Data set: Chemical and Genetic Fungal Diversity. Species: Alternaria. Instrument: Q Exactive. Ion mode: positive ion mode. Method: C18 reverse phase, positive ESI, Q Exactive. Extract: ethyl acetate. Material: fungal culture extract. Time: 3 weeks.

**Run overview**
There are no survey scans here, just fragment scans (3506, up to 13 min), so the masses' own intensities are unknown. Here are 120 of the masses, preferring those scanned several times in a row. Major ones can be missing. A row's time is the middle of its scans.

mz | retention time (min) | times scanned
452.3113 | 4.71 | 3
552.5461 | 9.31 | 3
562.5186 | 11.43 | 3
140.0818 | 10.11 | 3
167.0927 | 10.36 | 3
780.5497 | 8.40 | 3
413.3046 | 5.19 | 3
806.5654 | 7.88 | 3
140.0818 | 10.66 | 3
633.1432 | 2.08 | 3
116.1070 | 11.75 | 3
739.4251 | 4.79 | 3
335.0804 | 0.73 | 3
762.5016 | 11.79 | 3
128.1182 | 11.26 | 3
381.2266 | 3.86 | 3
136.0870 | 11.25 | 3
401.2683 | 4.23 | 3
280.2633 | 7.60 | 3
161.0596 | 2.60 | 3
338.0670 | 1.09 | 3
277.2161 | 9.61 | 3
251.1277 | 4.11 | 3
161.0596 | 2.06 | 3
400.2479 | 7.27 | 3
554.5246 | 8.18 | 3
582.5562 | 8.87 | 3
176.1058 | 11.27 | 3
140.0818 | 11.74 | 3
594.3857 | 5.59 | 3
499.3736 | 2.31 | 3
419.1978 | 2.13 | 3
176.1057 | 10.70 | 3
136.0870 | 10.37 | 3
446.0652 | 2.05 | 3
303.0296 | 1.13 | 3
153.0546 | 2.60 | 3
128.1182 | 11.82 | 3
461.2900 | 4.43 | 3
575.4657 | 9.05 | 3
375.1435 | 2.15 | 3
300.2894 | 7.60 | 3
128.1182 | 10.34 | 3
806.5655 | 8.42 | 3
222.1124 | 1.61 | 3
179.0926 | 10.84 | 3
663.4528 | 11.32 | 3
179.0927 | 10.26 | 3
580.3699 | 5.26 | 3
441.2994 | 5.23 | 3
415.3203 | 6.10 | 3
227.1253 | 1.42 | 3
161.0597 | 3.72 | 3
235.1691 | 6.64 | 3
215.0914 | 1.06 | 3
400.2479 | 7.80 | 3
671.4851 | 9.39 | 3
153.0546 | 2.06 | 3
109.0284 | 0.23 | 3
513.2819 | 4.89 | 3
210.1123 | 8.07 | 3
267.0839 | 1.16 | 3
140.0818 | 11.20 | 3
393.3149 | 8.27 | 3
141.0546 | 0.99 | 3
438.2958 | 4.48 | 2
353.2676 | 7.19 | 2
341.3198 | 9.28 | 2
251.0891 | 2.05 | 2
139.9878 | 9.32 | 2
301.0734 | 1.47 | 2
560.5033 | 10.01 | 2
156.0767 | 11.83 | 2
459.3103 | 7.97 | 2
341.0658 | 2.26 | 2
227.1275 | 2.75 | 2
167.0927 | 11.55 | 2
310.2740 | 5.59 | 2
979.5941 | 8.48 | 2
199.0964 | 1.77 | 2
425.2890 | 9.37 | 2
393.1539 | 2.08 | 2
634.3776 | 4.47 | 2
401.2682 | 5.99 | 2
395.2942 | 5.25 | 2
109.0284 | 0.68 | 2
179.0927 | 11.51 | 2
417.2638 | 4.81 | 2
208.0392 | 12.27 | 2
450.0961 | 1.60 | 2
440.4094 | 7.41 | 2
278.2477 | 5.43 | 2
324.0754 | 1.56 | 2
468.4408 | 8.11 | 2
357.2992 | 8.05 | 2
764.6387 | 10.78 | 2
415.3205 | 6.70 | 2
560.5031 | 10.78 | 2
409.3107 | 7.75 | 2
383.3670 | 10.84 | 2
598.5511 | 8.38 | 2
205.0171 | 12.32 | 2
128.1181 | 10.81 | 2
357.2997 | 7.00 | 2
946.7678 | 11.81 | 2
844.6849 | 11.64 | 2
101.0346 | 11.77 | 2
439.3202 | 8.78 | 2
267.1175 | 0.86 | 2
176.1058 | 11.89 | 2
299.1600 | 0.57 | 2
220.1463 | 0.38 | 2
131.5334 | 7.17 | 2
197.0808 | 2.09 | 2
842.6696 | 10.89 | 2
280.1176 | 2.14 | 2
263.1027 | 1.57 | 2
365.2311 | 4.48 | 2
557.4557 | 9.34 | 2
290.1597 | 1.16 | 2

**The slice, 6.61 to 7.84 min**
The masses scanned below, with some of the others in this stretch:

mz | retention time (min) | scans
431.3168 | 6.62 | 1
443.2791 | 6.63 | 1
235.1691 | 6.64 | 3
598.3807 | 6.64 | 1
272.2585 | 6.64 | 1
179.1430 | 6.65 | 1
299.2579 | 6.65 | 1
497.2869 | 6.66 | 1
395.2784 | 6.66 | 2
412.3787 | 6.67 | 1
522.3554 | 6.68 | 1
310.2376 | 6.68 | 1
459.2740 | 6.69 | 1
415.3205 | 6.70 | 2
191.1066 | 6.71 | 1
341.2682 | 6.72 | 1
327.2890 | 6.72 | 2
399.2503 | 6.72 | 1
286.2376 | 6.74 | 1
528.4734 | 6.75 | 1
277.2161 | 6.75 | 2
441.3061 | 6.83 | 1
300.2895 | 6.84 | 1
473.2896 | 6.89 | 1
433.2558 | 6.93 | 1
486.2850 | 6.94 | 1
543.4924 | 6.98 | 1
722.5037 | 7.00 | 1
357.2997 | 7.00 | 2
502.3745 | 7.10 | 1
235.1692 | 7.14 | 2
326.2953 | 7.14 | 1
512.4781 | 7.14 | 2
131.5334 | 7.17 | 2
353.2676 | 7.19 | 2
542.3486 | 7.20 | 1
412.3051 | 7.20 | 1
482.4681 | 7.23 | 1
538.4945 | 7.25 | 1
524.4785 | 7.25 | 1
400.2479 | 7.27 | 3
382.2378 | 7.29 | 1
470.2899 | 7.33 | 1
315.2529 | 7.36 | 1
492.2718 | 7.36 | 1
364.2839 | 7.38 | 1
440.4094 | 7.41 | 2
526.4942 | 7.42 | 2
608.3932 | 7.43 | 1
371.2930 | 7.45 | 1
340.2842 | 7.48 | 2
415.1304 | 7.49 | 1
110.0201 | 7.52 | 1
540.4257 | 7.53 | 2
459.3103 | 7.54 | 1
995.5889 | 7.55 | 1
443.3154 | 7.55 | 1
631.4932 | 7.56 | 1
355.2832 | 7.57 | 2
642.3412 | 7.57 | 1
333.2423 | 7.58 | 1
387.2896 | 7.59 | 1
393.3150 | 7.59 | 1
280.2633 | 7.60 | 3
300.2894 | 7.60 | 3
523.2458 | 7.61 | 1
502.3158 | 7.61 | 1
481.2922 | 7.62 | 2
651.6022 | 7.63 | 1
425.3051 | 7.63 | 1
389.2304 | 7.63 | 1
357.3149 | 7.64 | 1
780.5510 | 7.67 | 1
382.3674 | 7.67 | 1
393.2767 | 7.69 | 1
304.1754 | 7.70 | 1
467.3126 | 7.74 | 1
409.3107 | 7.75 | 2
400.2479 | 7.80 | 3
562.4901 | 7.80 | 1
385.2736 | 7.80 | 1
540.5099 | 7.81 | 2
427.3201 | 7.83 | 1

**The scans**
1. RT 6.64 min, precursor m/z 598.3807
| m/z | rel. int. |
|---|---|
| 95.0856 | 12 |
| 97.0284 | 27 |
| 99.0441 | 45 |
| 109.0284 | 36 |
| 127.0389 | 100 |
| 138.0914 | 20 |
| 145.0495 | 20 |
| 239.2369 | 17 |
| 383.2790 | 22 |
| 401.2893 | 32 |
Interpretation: Likely formula C28H52O12 ([M+NH4]+, ion C28H56NO12+). Confidence 1.00.
Peaks: 401.2893 C22H41O6+; 239.2369 C16H31O+; 145.0495 C6H9O4+; 127.0389 C6H7O3+; 109.0284 C6H5O2+; 99.0441 C5H7O2+; 97.0284 C5H5O2+; 95.0856 C7H11+

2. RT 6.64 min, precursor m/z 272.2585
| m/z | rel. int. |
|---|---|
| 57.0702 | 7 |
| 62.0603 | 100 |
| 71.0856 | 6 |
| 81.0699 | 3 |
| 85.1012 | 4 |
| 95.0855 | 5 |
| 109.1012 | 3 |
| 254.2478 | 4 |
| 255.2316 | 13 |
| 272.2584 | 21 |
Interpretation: Neutral formula C16H33NO2 ([M+H]+); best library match Myristoyl Ethanolamide, SMILES C(CCCCCC)CCCCCCC(=O)NCCO. The spectrum does not place double bonds or branches. Class: Organic nitrogen compounds > Organonitrogen compounds.
Peaks: 272.2584 C16H34NO2+ precursor; 254.2478 C16H32NO+ (loss of H2O); 95.0855 C7H11+; 85.1012 C6H13+; 81.0699 C6H9+; 71.0856 C5H11+; 62.0603 C2H8NO+; 57.0702 C4H9+

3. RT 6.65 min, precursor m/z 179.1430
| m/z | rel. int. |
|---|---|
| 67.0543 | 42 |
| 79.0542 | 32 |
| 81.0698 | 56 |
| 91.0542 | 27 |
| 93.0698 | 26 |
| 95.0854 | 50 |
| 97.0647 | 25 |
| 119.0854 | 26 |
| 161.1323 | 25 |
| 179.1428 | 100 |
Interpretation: The ion is C12H19O+. Confidence 1.00.
Peaks: 179.1428 C12H19O+ precursor; 161.1323 C12H17+ (loss of H2O); 119.0854 C9H11+ (loss of C3H8O); 97.0647 C6H9O+ (loss of C6H10); 95.0854 C7H11+ (loss of C5H8O); 93.0698 C7H9+ (loss of C5H10O); 91.0542 C7H7+ (loss of C5H12O); 81.0698 C6H9+ (loss of C6H10O); 79.0542 C6H7+; 67.0543 C5H7+

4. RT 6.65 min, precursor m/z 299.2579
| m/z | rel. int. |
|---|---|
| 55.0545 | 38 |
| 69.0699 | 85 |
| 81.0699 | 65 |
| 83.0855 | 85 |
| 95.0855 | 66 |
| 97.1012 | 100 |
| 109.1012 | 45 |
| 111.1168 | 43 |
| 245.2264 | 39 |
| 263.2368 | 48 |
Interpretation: The ion is C18H35O3+. Confidence 1.00.
Peaks: 263.2368 C18H31O+ (loss of 2 H2O); 245.2264 C18H29+ (loss of 3 H2O); 111.1168 C8H15+; 109.1012 C8H13+; 97.1012 C7H13+; 95.0855 C7H11+; 83.0855 C6H11+; 81.0699 C6H9+; 69.0699 C5H9+; 55.0545 C4H7+

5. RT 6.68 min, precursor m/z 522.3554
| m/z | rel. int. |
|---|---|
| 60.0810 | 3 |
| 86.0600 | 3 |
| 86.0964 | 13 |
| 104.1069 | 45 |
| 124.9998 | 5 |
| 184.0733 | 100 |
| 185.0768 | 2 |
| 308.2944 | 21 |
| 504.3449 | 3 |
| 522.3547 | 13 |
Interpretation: Level 3: LPC 18:1 | C26H52NO7P | [M+H]+. The chain is known only by its carbons and double bonds.
Peaks: 522.3547 C26H53NO7P+ precursor; 308.2944 C20H38NO+; 184.0733 C5H15NO4P+; 124.9998 C2H6O4P+; 104.1069 C5H14NO+; 86.0964 C5H12N+

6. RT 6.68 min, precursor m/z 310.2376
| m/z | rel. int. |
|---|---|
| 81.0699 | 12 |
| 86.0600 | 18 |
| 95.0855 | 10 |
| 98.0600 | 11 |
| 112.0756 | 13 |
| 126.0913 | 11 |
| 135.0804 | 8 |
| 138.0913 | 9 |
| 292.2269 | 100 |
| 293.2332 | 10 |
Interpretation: The ion is C18H32NO3+. Confidence 1.00.
Peaks: 292.2269 C18H30NO2+ (loss of H2O); 138.0913 C8H12NO+; 135.0804 C9H11O+; 126.0913 C7H12NO+; 112.0756 C6H10NO+; 98.0600 C5H8NO+; 95.0855 C7H11+; 86.0600 C4H8NO+; 81.0699 C6H9+

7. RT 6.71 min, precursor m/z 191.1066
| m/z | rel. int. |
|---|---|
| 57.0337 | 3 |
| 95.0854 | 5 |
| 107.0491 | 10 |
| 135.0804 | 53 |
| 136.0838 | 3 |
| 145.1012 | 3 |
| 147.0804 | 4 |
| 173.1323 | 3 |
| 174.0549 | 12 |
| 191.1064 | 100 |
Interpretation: The ion is C12H15O2+. Confidence 1.00.
Peaks: 191.1064 C12H15O2+ precursor; 147.0804 C10H11O+ (loss of C2H4O); 145.1012 C11H13+ (loss of CH2O2); 135.0804 C9H11O+ (loss of C3H4O); 107.0491 C7H7O+ (loss of C5H8O); 95.0854 C7H11+ (loss of C5H4O2); 57.0337 C3H5O+

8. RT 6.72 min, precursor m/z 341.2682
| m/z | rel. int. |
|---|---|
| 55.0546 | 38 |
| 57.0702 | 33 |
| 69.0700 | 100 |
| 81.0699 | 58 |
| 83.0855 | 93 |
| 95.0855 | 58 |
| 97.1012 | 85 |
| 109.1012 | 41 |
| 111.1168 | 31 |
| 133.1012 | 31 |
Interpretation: The ion is C20H37O4+. Confidence 1.00. Likely class: Fatty Acyls.
Peaks: 133.1012 C10H13+; 111.1168 C8H15+; 109.1012 C8H13+; 97.1012 C7H13+; 95.0855 C7H11+; 83.0855 C6H11+; 81.0699 C6H9+; 69.0700 C5H9+; 57.0702 C4H9+; 55.0546 C4H7+

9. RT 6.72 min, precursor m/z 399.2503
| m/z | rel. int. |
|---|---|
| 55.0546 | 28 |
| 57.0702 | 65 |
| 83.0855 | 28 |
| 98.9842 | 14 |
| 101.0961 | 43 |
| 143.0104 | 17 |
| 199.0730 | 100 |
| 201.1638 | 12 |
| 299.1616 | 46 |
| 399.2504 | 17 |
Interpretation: C18H39O7P, seen as [M+H]+; assigned to Tri(butoxyethyl)phosphate, CCCCOCCOP(=O)(OCCOCCCC)OCCOCCCC. Confidence 0.94. Likely class: Organic phosphoric acids and derivatives.
Peaks: 399.2504 C18H40O7P+ precursor; 299.1616 C12H28O6P+ (piece *OP(=O)(OCCOCCCC)OCCOCCCC); 201.1638 C15H21+; 199.0730 C6H16O5P+; 143.0104 C2H8O5P+; 101.0961 C6H13O+ (piece *CCOCCCC); 98.9842 H4O4P+; 83.0855 C6H11+; 57.0702 C4H9+ (piece *CCCC); 55.0546 C4H7+
Possible structures for C18H39O7P [M+H]+ (probability): Tri(butoxyethyl)phosphate, CCCCOCCOP(=O)(OCCOCCCC)OCCOCCCC: 0.94; something else: 0.06

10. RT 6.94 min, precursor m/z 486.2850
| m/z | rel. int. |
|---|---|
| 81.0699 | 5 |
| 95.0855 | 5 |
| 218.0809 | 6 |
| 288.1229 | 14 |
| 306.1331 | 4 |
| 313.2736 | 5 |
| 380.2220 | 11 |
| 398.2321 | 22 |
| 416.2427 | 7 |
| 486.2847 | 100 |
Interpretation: Tentative composition C28H40NO6+. A better scan would help confirm this. Confidence 0.80.
Peaks: 486.2847 C28H40NO6+ precursor; 416.2427 C24H34NO5+ (loss of C4H6O); 398.2321 C24H32NO4+ (loss of C4H8O2); 380.2220 C24H30NO3+; 306.1331 C16H20NO5+; 288.1229 C16H18NO4+; 218.0809 C12H12NO3+; 95.0855 C7H11+; 81.0699 C6H9+

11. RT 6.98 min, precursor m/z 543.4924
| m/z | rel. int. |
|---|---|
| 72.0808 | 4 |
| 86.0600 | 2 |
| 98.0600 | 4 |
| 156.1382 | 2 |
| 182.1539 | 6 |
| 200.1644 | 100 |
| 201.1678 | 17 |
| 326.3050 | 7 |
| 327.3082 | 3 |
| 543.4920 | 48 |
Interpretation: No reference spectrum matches. Formula candidates: C32H67N2O2S+ 0.09.

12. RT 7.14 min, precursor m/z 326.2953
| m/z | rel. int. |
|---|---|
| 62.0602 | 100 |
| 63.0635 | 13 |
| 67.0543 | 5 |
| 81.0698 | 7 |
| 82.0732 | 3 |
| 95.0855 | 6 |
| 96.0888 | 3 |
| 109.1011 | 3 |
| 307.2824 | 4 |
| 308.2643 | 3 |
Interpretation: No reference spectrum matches. No confident formula. Fragments with one fitting formula: 95.0855 C7H11+, 81.0698 C6H9+, 67.0543 C5H7+, 62.0602 C2H8NO+.

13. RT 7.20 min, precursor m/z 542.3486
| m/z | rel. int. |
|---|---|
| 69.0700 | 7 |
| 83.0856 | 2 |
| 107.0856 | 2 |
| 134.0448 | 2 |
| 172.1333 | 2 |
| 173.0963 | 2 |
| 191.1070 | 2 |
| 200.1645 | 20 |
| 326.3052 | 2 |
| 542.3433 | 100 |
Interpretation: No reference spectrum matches. Formula candidates: C32H48NO6+ 0.84. Under C32H48NO6+: fragments: 326.3052 C20H40NO2+, 200.1645 C11H22NO2+, 191.1070 C12H15O2+, 173.0963 C12H13O+, 172.1333 C9H18NO2+, 134.0448 C4H8NO4+, 107.0856 C8H11+, 83.0856 C6H11+, 69.0700 C5H9+.

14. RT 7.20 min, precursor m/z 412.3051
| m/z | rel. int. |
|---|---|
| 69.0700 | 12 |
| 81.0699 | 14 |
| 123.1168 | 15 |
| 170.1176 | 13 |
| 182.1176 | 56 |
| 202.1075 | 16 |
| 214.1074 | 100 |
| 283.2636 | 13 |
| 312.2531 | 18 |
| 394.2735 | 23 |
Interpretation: Tentative composition C23H42NO5+. This ion alone may not settle the call. Confidence 0.62.
Peaks: 312.2531 C18H34NO3+; 283.2636 C18H35O2+; 214.1074 C10H16NO4+; 202.1075 C9H16NO4+; 182.1176 C10H16NO2+; 170.1176 C9H16NO2+; 123.1168 C9H15+; 81.0699 C6H9+; 69.0700 C5H9+

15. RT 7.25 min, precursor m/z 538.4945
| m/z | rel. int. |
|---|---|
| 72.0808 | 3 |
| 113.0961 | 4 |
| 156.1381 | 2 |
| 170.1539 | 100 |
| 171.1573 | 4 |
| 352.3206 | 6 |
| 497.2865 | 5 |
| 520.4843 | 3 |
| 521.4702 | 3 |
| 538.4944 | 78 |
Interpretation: Likely formula C32H63N3O3 ([M+H]+, ion C32H64N3O3+). Confidence 0.83.
Peaks: 538.4944 C32H64N3O3+ precursor; 352.3206 C22H42NO2+; 170.1539 C10H20NO+; 113.0961 C7H13O+

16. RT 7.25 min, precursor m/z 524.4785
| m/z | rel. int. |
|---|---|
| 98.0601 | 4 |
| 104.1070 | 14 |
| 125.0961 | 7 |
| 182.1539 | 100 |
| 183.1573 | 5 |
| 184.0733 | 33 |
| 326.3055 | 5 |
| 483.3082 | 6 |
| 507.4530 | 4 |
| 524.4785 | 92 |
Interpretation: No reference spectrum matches. No confident formula. Fragments with one fitting formula: 125.0961 C8H13O+, 104.1070 C5H14NO+.

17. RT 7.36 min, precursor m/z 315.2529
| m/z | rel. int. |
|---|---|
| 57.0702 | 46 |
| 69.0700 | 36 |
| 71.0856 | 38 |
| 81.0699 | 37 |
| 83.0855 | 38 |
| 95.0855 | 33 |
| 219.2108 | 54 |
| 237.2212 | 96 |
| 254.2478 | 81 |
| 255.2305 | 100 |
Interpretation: Likely formula C18H34O4 ([M+H]+, ion C18H35O4+). Confidence 0.97.
Peaks: 237.2212 C16H29O+ (loss of C2H6O3); 219.2108 C16H27+; 95.0855 C7H11+; 83.0855 C6H11+; 81.0699 C6H9+; 71.0856 C5H11+; 69.0700 C5H9+; 57.0702 C4H9+

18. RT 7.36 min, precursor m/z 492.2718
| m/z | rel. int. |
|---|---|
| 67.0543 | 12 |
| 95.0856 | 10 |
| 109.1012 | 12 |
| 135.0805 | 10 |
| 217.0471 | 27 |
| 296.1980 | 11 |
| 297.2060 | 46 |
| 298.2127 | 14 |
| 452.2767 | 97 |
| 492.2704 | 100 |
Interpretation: Tentative composition C28H39NNaO5+. This ion alone may not settle the call. Confidence 0.81.
Peaks: 492.2704 C28H39NNaO5+ precursor; 297.2060 C17H29O4+; 296.1980 C18H27NNaO+; 217.0471 C10H10NaO4+; 135.0805 C9H11O+; 109.1012 C8H13+; 95.0856 C7H11+; 67.0543 C5H7+

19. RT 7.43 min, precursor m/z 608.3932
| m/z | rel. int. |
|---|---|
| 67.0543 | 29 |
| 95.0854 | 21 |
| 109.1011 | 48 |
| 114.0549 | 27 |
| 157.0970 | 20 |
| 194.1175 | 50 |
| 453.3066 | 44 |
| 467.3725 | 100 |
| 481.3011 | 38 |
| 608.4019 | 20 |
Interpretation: Likely the lipid PE 25:1;O (C30H58NO9P, [M+H]+). Confidence 0.72.
Peaks: 467.3725 C28H51O5+; 194.1175 C11H16NO2+; 114.0549 C5H8NO2+; 109.1011 C8H13+; 95.0854 C7H11+; 67.0543 C5H7+

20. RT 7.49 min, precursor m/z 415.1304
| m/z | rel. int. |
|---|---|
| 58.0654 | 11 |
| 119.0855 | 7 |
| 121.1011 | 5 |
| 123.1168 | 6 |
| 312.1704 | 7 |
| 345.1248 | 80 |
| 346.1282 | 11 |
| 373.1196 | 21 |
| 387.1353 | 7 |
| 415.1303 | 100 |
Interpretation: Tentatively CCC(C)C=C(C)C=CC1=CC2=C(Cl)C3=C(C(C)=O)C(=O)OC3(C)C(=O)C2=CO1 or a related isomer (C23H23ClO5, [M+H]+). Confidence 0.50.
Peaks: 415.1303 C23H24ClO5+ precursor; 387.1353 C22H24ClO4+ (loss of CO); 373.1196 C21H22ClO4+ (loss of C2H2O); 345.1248 C20H22ClO3+ (loss of C3H2O2); 123.1168 C9H15+; 119.0855 C9H11+
Possible structures for C23H23ClO5 [M+H]+ (probability): CCC(C)C=C(C)C=CC1=CC2=C(Cl)C3=C(C(C)=O)C(=O)OC3(C)C(=O)C2=CO1: 0.20; Rubrorotiorin, CCC(C)C=C(C)C=CC1=CC2=C(Cl)C(=O)C3(C)OC(=O)C(C(C)=O)=C3C2=CO1: 0.19; something else: 0.61

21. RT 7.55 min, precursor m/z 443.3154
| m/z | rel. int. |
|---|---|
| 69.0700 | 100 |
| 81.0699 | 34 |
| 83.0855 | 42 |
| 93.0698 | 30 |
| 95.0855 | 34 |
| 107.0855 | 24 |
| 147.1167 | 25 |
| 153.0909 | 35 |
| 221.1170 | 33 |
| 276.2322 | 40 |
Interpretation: The ion is C28H43O4+. Confidence 1.00.
Peaks: 221.1170 C13H17O3+; 153.0909 C9H13O2+; 147.1167 C11H15+; 107.0855 C8H11+; 95.0855 C7H11+; 93.0698 C7H9+; 83.0855 C6H11+; 81.0699 C6H9+; 69.0700 C5H9+

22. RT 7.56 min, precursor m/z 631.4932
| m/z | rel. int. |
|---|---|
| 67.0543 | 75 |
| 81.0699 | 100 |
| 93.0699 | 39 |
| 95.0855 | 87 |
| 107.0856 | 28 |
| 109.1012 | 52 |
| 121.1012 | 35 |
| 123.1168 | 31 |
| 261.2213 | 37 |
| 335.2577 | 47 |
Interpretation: Tentative composition C39H67O6+. This ion alone may not settle the call. Confidence 0.88.
Peaks: 335.2577 C21H35O3+; 261.2213 C18H29O+; 123.1168 C9H15+; 109.1012 C8H13+; 107.0856 C8H11+; 95.0855 C7H11+; 93.0699 C7H9+; 81.0699 C6H9+; 67.0543 C5H7+

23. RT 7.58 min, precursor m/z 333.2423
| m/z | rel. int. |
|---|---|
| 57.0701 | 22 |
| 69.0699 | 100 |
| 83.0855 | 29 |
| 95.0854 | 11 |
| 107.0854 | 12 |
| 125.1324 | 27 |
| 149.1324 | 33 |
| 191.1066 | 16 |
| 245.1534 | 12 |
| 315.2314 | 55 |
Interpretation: The ion is C21H33O3+. Confidence 1.00. Likely class: Prenol lipids.
Peaks: 315.2314 C21H31O2+ (loss of H2O); 245.1534 C16H21O2+ (loss of C5H12O); 191.1066 C12H15O2+; 149.1324 C11H17+; 125.1324 C9H17+; 107.0854 C8H11+; 95.0854 C7H11+; 83.0855 C6H11+; 69.0699 C5H9+; 57.0701 C4H9+

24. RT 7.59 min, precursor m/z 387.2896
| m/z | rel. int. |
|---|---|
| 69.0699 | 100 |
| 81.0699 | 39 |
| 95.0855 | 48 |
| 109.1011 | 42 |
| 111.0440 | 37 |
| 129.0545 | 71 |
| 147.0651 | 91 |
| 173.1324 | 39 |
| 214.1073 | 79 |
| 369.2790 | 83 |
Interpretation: The ion is C25H39O3+. Confidence 0.94.
Peaks: 369.2790 C25H37O2+ (loss of H2O); 173.1324 C13H17+; 129.0545 C6H9O3+; 111.0440 C6H7O2+; 109.1011 C8H13+; 95.0855 C7H11+; 81.0699 C6H9+; 69.0699 C5H9+

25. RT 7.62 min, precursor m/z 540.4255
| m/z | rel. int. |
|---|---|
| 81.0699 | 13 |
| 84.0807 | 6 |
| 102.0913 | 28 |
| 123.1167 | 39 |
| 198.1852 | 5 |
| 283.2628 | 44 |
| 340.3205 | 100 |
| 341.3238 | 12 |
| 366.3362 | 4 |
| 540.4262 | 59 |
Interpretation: Likely formula C31H57NO6 ([M+H]+, ion C31H58NO6+). Confidence 0.95. Likely class: Fatty Acyls.
Peaks: 540.4262 C31H58NO6+ precursor; 366.3362 C23H44NO2+; 340.3205 C21H42NO2+; 283.2628 C18H35O2+; 198.1852 C12H24NO+; 123.1167 C9H15+; 102.0913 C5H12NO+; 84.0807 C5H10N+; 81.0699 C6H9+
Possible structures for C31H57NO6 [M+H]+ (probability): CCCCCCCCCCCCCCCC(=O)OCCN1C(C)(C)CC(OC(=O)CCC(=O)O)CC1(C)C (in silico): 0.23; something else: 0.77

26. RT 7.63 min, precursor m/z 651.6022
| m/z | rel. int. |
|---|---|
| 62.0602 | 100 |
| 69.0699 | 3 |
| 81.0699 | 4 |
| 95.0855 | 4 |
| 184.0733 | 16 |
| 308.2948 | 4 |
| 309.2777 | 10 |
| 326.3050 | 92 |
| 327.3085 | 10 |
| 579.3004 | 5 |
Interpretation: The ion is C40H79N2O4+. Confidence 1.00. Likely class: Organonitrogen compounds.
Peaks: 326.3050 C20H40NO2+; 309.2777 C20H37O2+; 62.0602 C2H8NO+

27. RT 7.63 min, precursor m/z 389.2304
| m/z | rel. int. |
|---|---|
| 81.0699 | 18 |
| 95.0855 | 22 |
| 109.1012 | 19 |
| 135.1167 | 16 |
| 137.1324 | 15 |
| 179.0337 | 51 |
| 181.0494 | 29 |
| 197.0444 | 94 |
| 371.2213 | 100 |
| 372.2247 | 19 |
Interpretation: Likely formula C23H32O5 ([M+H]+, ion C23H33O5+). Confidence 0.81.
Peaks: 371.2213 C23H31O4+ (loss of H2O); 197.0444 C9H9O5+; 181.0494 C9H9O4+; 179.0337 C9H7O4+; 137.1324 C10H17+; 135.1167 C10H15+; 109.1012 C8H13+; 95.0855 C7H11+; 81.0699 C6H9+

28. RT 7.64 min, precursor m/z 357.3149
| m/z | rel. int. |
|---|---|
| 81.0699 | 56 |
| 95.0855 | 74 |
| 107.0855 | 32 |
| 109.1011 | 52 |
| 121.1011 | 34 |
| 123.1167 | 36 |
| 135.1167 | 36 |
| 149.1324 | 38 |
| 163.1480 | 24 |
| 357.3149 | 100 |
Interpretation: Level 3: related to the [M+H-2H2O]+ ion of Protopanaxadiol, CC(C)=CCCC(C)(O)C1CCC2(C)C1C(O)CC1C3(C)CCC(O)C(C)(C)C3CCC12C, with -C5H8 (-68.0626 Da). Ion formula C25H41O+. Treat the relationship as a lead only.
Peaks: 357.3149 C25H41O+ precursor; 163.1480 C12H19+; 149.1324 C11H17+; 135.1167 C10H15+; 123.1167 C9H15+; 109.1011 C8H13+; 107.0855 C8H11+; 95.0855 C7H11+; 81.0699 C6H9+

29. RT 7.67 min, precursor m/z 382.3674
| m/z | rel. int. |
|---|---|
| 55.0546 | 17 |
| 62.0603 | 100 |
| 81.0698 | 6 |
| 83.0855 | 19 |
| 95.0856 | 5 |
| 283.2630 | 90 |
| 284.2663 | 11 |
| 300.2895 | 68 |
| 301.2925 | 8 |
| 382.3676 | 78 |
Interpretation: Lipid: NAE 22:1 (C24H47NO2, [M+H]+).
Peaks: 382.3676 C24H48NO2+ precursor; 300.2895 C18H38NO2+ (loss of C6H10); 283.2630 C18H35O2+ (loss of C6H13N); 95.0856 C7H11+; 83.0855 C6H11+; 81.0698 C6H9+; 62.0603 C2H8NO+; 55.0546 C4H7+

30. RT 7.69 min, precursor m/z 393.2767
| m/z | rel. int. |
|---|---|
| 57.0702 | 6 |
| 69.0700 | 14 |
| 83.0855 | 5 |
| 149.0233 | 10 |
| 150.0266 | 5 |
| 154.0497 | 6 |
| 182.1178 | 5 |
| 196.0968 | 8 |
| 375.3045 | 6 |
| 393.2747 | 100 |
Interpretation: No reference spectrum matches. Formula candidates: C19H41N2O4S+ 0.19. Fragments with one fitting formula: 154.0497 C7H8NO3+, 83.0855 C6H11+, 69.0700 C5H9+, 57.0702 C4H9+.

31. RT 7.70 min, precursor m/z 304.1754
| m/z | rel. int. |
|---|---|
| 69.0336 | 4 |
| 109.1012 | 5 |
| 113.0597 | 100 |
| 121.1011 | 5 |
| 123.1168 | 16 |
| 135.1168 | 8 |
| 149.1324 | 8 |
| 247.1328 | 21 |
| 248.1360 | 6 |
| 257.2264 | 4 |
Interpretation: [M+NH4]+ of C14H22O6; best candidate, uncertain: C=C(C)C(=O)OCCOCCOCCOC(=O)C(=C)C. Confidence 0.64.
Peaks: 149.1324 C11H17+; 135.1168 C10H15+; 123.1168 C9H15+; 113.0597 C6H9O2+; 109.1012 C8H13+
Possible structures for C14H22O6 [M+NH4]+ (probability): C=C(C)C(=O)OCCOCCOCCOC(=O)C(=C)C: 0.64; something else: 0.36

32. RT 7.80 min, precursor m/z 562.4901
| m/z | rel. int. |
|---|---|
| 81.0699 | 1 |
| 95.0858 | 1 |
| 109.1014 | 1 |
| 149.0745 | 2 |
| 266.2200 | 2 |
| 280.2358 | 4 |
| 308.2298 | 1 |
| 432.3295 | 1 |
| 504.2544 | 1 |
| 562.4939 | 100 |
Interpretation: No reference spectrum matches. No confident formula. Fragments with one fitting formula: 109.1014 C8H13+, 95.0858 C7H11+, 81.0699 C6H9+.

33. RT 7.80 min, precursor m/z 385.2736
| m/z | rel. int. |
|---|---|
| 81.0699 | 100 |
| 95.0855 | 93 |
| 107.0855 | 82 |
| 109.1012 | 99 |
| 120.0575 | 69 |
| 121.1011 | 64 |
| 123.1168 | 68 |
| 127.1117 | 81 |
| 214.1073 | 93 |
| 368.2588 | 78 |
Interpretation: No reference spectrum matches. No confident formula. Fragments with one fitting formula: 127.1117 C8H15O+, 123.1168 C9H15+, 109.1012 C8H13+, 107.0855 C8H11+, 95.0855 C7H11+, 81.0699 C6H9+.

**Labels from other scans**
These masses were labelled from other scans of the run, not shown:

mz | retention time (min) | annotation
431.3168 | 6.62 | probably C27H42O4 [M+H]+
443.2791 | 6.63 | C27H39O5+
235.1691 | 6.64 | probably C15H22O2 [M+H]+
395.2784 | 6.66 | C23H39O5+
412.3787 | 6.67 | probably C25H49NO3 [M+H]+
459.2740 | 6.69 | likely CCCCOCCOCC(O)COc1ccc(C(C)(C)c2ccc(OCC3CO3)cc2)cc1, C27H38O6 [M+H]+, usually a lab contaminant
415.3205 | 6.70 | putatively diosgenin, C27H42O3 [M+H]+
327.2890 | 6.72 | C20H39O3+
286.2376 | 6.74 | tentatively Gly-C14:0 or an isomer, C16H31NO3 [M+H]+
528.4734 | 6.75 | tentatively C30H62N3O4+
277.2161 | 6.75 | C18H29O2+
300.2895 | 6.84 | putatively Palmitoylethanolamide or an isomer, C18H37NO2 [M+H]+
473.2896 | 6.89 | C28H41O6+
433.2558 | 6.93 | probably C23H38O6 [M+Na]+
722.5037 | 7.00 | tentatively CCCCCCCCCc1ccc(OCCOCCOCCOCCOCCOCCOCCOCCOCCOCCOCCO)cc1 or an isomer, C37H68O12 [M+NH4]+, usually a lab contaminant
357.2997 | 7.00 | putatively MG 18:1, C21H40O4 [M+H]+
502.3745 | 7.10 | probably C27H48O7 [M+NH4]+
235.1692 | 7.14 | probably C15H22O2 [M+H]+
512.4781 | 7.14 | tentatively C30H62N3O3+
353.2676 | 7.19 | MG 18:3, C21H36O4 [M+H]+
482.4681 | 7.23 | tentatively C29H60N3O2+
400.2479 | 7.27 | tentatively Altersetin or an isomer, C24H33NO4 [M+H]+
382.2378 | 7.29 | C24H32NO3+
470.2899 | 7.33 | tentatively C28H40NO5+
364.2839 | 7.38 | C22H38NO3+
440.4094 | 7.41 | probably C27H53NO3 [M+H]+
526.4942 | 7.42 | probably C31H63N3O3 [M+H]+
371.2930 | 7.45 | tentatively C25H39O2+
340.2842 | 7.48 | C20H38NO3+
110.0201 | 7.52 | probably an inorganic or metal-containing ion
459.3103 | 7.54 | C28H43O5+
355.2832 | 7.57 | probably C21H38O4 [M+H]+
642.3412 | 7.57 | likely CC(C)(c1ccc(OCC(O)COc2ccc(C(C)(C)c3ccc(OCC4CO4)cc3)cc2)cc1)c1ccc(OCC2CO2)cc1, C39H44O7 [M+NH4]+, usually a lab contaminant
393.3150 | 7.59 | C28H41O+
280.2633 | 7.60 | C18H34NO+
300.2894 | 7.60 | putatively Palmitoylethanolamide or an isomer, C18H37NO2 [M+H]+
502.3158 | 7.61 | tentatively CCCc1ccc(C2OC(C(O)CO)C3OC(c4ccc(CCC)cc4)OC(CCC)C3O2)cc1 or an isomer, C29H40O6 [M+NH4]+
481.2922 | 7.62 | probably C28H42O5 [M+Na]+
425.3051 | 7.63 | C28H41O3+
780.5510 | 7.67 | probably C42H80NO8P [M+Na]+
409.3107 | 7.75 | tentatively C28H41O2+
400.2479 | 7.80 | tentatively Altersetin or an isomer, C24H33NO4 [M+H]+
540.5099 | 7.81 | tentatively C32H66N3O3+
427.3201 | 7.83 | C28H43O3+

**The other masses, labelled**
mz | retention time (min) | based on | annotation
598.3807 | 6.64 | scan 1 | probably C28H52O12 [M+NH4]+
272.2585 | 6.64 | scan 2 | putatively Myristoyl Ethanolamide or an isomer, C16H33NO2 [M+H]+
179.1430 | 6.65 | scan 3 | C12H19O+
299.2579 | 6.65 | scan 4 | C18H35O3+
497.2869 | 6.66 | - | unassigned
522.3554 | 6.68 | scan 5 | LPC 18:1, C26H52NO7P [M+H]+
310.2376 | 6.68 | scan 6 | C18H32NO3+
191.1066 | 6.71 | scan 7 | C12H15O2+
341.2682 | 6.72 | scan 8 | C20H37O4+
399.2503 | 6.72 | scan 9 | Tri(butoxyethyl)phosphate, C18H39O7P [M+H]+, usually a lab contaminant
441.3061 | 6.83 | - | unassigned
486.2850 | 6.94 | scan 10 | tentatively C28H40NO6+
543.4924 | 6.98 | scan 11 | unassigned
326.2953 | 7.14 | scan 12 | unassigned
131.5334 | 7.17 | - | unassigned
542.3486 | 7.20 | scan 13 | unassigned
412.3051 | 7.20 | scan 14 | tentatively C23H42NO5+
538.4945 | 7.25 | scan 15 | probably C32H63N3O3 [M+H]+
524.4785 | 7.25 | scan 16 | unassigned
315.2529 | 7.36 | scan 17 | probably C18H34O4 [M+H]+
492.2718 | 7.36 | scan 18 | tentatively C28H39NNaO5+
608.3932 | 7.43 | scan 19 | likely PE 25:1;O, C30H58NO9P [M+H]+
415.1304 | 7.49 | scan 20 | tentatively CCC(C)C=C(C)C=CC1=CC2=C(Cl)C3=C(C(C)=O)C(=O)OC3(C)C(=O)C2=CO1 or an isomer, C23H23ClO5 [M+H]+
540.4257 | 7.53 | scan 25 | probably C31H57NO6 [M+H]+
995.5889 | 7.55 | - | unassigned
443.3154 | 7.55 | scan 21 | C28H43O4+
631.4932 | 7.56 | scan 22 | tentatively C39H67O6+
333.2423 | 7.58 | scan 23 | C21H33O3+
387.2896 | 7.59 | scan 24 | C25H39O3+
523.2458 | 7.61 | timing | probably [M+K]+ of the molecule that gives 502.3158 (C29H40O6)
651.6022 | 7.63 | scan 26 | C40H79N2O4+
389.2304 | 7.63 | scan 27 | probably C23H32O5 [M+H]+
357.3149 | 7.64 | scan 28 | C25H41O+
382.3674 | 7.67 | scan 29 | NAE 22:1, C24H47NO2 [M+H]+
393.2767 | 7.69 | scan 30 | unassigned
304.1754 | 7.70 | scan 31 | tentatively C=C(C)C(=O)OCCOCCOCCOC(=O)C(=C)C, C14H22O6 [M+NH4]+, usually a lab contaminant
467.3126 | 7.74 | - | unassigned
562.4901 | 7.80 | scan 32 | unassigned
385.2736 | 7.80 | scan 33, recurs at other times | unassigned (perhaps background, or a peak's tail)

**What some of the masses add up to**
- At 7.61 min, 2 masses probably come from one molecule, tentatively CCCc1ccc(C2OC(C(O)CO)C3OC(c4ccc(CCC)cc4)OC(CCC)C3O2)cc1 or an isomer (C29H40O6): 502.3158 [M+NH4]+ and 523.2458 [M+K]+.